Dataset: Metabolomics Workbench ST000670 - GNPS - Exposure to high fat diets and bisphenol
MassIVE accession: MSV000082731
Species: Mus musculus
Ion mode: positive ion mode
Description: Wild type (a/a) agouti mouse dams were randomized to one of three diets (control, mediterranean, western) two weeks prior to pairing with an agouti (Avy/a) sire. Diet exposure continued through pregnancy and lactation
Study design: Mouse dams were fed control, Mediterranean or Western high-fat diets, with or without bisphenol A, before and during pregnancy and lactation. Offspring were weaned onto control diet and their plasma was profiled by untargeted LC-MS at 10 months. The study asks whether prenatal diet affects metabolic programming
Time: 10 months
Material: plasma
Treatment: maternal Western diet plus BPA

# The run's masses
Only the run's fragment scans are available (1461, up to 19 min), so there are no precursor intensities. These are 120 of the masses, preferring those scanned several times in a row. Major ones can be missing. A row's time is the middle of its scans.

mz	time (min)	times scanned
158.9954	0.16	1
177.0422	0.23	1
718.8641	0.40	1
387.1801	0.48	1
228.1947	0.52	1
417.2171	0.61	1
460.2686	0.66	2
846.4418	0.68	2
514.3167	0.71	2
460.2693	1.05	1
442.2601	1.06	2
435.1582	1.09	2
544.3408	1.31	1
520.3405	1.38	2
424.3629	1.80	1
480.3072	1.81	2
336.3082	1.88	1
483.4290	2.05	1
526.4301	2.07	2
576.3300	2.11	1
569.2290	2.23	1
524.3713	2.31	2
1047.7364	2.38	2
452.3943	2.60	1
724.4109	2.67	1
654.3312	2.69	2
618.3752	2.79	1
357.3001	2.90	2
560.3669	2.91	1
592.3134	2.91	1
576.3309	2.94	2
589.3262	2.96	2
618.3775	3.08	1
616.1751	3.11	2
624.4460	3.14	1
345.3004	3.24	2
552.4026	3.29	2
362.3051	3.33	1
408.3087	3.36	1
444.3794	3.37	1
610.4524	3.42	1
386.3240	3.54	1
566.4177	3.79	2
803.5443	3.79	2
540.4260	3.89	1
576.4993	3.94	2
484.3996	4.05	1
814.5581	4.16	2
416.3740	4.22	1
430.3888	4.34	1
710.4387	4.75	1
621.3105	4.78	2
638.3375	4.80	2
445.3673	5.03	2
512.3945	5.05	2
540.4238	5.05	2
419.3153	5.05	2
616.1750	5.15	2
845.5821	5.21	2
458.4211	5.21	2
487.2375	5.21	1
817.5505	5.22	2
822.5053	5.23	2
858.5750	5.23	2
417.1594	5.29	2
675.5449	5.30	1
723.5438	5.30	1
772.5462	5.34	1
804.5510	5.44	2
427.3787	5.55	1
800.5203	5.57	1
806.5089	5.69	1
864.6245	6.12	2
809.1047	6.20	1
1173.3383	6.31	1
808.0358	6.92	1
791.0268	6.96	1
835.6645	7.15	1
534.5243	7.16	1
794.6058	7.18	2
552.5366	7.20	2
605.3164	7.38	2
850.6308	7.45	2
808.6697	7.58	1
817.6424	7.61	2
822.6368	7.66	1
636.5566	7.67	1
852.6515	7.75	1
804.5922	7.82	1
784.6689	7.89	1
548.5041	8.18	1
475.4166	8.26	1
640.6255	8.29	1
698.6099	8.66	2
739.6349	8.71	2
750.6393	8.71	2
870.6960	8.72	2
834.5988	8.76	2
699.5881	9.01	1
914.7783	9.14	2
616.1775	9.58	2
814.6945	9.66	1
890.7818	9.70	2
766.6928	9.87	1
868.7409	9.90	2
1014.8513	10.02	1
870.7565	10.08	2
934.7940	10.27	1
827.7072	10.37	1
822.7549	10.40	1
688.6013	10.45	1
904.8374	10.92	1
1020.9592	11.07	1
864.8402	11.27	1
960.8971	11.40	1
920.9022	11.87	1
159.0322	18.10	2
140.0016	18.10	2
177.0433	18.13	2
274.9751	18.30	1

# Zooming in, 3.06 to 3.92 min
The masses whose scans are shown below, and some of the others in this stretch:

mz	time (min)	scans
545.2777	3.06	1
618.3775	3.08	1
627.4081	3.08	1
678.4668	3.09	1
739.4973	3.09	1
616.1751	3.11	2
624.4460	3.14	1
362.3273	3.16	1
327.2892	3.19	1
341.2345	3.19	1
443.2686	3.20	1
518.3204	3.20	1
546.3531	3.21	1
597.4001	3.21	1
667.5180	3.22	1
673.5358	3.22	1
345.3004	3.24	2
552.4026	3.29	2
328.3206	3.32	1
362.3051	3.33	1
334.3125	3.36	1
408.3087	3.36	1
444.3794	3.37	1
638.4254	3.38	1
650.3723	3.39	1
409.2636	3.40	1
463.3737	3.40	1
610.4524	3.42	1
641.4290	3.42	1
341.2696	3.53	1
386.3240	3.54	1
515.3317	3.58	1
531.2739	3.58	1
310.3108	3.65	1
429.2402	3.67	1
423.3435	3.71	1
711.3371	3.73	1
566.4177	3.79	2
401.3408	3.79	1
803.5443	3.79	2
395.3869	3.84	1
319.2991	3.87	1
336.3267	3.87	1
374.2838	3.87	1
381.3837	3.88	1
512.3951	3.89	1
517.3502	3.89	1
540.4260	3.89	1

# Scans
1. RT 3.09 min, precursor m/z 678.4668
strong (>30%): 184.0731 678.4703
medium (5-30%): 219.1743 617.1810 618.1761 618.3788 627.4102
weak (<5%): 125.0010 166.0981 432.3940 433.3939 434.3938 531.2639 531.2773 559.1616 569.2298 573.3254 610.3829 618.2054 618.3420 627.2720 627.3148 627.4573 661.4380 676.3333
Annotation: Best ion formula, uncertain: C35H69NO9P+. This scan alone may not settle the call.
Peak assignments: 184.0731 C5H15NO4P+; 219.1743 C15H23O+; 678.4703 C35H69NO9P+ precursor

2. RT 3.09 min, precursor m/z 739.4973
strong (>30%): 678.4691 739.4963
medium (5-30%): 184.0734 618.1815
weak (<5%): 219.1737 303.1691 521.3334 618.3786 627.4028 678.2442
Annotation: Tentatively Cc1c(C)c2c(c(C)c1OC1OC(COC3OC(C)C(O)C(O)C3O)C(O)C(O)C1O)CCC(C)(CCCC(C)CCCC(C)CCCC(C)C)O2 or a related isomer (C41H70O11, [M+H]+). This scan alone may not settle the call.
Peak assignments: 219.1737 C15H23O+; 521.3334 C26H49O10+; 678.4691 C39H66O9+•; 739.4963 C41H71O11+ precursor

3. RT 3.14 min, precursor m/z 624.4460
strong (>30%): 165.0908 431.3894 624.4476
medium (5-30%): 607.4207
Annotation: Likely formula C35H58O8 ([M+NH4]+, ion C35H62NO8+). Likely class: Prenol lipids.
Possible structures for C35H58O8 [M+NH4]+ (probability): 0.23 Cc1c(C)c2c(c(C)c1OC1OC(C(=O)O)C(O)C(O)C1O)CCC(C)(CCCC(C)CCCC(C)CCCC(C)C)O2 (in silico); 0.77 none of these
Peak assignments: 165.0908 C10H13O2+; 431.3894 C29H51O2+; 607.4207 C35H59O8+; 624.4476 C35H62NO8+ precursor

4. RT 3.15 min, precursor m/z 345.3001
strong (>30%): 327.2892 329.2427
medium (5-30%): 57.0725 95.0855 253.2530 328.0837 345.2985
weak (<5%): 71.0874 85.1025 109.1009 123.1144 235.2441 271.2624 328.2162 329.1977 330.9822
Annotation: Best ion formula, uncertain: C20H41O4+. This scan alone may not settle the call. Some main peaks are unassigned, so the spectrum may be mixed.

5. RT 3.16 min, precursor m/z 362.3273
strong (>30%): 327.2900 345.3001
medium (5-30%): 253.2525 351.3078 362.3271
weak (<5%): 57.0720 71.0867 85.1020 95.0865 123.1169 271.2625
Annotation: Probably MG 17:0, C20H40O4, as [M+NH4]+.
Peak assignments: 253.2525 C17H33O+; 271.2625 C17H35O2+; 327.2900 C20H39O3+; 345.3001 C20H41O4+; 362.3271 C20H44NO4+ precursor

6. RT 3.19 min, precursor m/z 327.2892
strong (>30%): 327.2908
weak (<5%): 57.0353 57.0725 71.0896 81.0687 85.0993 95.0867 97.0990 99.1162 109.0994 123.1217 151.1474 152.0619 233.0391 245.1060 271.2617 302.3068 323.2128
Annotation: Best ion formula, uncertain: C20H39O3+.

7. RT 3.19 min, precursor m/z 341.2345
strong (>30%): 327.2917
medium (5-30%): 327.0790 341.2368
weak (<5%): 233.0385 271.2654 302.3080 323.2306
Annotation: Best ion formula, uncertain: C19H33O5+. May be an in-source fragment. Some main peaks are unassigned, so the spectrum may be mixed.

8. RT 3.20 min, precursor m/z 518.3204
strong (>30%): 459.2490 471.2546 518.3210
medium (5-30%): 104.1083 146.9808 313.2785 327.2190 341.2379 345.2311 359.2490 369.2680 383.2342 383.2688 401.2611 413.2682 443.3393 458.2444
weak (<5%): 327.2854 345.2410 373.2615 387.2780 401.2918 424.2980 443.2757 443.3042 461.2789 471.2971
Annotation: Ion formula C24H50NNaO7P+; adduct and structure open. This scan alone may not settle the call.

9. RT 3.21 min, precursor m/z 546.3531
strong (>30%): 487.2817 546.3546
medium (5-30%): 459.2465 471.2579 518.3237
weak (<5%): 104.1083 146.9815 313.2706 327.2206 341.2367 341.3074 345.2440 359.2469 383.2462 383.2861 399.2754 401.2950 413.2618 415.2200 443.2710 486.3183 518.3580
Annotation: Likely formula C26H54NO7P ([M+Na]+, ion C26H54NNaO7P+). Likely class: Glycerophospholipids.
Peak assignments: 146.9815 C2H5NaO4P+; 459.2465 C21H41NaO7P+; 487.2817 C23H45NaO7P+; 518.3237 C24H50NNaO7P+; 518.3580 C25H54NNaO6P+; 546.3546 C26H54NNaO7P+ precursor

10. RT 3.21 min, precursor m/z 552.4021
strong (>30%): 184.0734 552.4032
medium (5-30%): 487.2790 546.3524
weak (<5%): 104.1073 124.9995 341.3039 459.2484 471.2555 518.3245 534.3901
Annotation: [M+H]+ of LPC 20:0, C28H58NO7P (rule-based lipid annotation). The spectrum gives chain length, not branching or attachment site.
Peak assignments: 104.1073 C5H14NO+; 184.0734 C5H15NO4P+; 341.3039 C21H41O3+; 534.3901 C28H57NO6P+; 552.4032 C28H59NO7P+ precursor

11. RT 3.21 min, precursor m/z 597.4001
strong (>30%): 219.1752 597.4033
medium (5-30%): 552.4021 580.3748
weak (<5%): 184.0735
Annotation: Best ion formula, uncertain: C34H53N4O5+. This ion alone may not settle the call.
Peak assignments: 219.1752 C15H23O+; 552.4021 C33H52N4O3+•; 580.3748 C34H50N3O5+; 597.4033 C34H53N4O5+ precursor

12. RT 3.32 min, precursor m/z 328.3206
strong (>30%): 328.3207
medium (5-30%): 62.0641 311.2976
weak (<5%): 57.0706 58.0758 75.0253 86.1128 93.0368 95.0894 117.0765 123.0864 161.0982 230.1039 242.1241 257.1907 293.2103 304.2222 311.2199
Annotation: Ion formula C20H42NO2+; adduct and structure open.

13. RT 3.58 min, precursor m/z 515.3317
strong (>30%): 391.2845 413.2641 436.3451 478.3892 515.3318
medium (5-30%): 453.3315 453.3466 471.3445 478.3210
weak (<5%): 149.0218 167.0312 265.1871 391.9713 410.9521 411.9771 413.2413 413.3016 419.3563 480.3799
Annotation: Best ion formula, uncertain: C29H48NaO6+. This scan alone may not settle the call.

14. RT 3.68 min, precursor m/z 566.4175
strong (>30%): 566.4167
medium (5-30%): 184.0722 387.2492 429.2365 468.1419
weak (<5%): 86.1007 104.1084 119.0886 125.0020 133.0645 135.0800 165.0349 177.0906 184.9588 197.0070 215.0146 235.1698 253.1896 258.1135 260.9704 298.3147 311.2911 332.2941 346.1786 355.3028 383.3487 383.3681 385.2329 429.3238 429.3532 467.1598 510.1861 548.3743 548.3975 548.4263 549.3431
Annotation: Level 3: LPC 21:0 | C29H60NO7P | [M+H]+.
Peak assignments: 177.0906 C11H13O2+; 235.1698 C15H23O2+; 383.3681 C28H47+; 385.2329 C17H38O7P+; 387.2492 C17H40O7P+; 566.4167 C29H61NO7P+ precursor

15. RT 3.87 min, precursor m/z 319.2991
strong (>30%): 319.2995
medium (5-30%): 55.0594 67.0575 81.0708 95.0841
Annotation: Best ion formula, uncertain: C22H39O+. This scan alone may not settle the call.

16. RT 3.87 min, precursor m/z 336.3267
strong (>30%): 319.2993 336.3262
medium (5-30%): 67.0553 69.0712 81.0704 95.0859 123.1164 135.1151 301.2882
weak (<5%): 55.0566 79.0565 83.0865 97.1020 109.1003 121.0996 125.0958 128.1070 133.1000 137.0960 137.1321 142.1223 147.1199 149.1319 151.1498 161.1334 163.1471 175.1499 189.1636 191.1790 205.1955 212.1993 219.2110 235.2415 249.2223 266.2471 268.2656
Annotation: Ion formula C22H42NO+; adduct and structure open.
Peak assignments: 67.0553 C5H7+; 81.0704 C6H9+; 83.0865 C6H11+; 95.0859 C7H11+; 97.1020 C7H13+; 109.1003 C8H13+; 123.1164 C9H15+; 125.0958 C8H13O+; 128.1070 C7H14NO+; 137.0960 C9H13O+; 137.1321 C10H17+; 142.1223 C8H16NO+; 149.1319 C11H17+; 161.1334 C12H17+; 191.1790 C14H23+; 205.1955 C15H25+; 219.2110 C16H27+; 235.2415 C17H31+; 301.2882 C22H37+; 319.2993 C22H39O+; 336.3262 C22H42NO+ precursor

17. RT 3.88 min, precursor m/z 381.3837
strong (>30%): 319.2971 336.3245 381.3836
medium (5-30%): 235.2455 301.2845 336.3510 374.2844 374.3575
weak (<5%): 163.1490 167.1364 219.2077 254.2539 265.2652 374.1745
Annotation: Best ion formula, uncertain: C24H49N2O+.

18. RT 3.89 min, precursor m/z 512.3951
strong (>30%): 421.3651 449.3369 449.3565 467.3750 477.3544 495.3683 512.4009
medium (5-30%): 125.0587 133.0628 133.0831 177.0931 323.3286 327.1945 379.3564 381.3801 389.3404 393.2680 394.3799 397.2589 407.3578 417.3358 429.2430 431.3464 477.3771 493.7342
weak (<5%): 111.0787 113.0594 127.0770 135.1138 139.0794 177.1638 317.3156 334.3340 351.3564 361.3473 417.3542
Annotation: Neutral losses: NH3 to 495.3683, CH3NO to 467.3750.

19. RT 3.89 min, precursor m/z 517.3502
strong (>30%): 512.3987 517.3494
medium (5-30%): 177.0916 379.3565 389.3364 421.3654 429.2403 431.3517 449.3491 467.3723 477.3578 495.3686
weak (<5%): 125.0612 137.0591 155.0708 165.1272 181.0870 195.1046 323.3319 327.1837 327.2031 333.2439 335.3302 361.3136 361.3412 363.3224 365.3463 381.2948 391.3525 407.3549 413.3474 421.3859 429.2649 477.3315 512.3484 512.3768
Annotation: Best ion formula, uncertain: C29H50NaO6+. This ion alone may not settle the call.

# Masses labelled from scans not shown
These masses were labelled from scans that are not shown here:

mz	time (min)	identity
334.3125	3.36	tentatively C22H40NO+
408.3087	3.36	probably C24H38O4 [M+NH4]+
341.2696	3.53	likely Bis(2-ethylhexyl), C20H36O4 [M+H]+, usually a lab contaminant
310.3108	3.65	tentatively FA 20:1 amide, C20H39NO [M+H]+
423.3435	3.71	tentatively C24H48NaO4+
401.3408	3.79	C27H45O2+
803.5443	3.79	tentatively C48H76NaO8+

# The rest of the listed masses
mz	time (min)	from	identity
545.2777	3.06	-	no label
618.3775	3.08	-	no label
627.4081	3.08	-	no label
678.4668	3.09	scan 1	tentatively C35H69NO9P+
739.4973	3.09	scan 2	tentatively Cc1c(C)c2c(c(C)c1OC1OC(COC3OC(C)C(O)C(O)C3O)C(O)C(O)C1O)CCC(C)(CCCC(C)CCCC(C)CCCC(C)C)O2 or an isomer, C41H70O11 [M+H]+
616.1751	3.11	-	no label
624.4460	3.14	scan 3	probably C35H58O8 [M+NH4]+
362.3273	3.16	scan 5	likely MG 17:0, C20H40O4 [M+NH4]+
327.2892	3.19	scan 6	tentatively C20H39O3+
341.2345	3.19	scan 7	tentatively C19H33O5+ (the spectrum may be mixed)
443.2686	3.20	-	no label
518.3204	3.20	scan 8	probably C24H50NNaO7P+
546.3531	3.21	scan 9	probably C26H54NO7P [M+Na]+
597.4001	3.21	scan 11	tentatively C34H53N4O5+
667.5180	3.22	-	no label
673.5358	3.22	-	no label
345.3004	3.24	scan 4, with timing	probably [M+H]+ of the molecule that gives 362.3273 (likely MG 17:0)
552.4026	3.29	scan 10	LPC 20:0, C28H58NO7P [M+H]+
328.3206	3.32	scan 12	probably C20H42NO2+
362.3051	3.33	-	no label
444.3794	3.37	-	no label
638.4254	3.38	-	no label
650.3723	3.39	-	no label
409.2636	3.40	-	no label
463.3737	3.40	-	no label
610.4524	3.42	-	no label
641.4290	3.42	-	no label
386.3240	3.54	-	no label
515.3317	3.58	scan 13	tentatively C29H48NaO6+
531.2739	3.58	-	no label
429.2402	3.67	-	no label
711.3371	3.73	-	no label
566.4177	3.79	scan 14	LPC 21:0, C29H60NO7P [M+H]+
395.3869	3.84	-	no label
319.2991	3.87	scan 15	tentatively C22H39O+
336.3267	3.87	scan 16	C22H42NO+
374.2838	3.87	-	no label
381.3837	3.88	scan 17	tentatively C24H49N2O+
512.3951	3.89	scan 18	no label
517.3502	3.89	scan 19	tentatively C29H50NaO6+
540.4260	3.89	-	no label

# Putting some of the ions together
- At 3.16 min, 2 masses probably come from one molecule, likely MG 17:0 (C20H40O4): 362.3273 [M+NH4]+ and 345.3004 [M+H]+.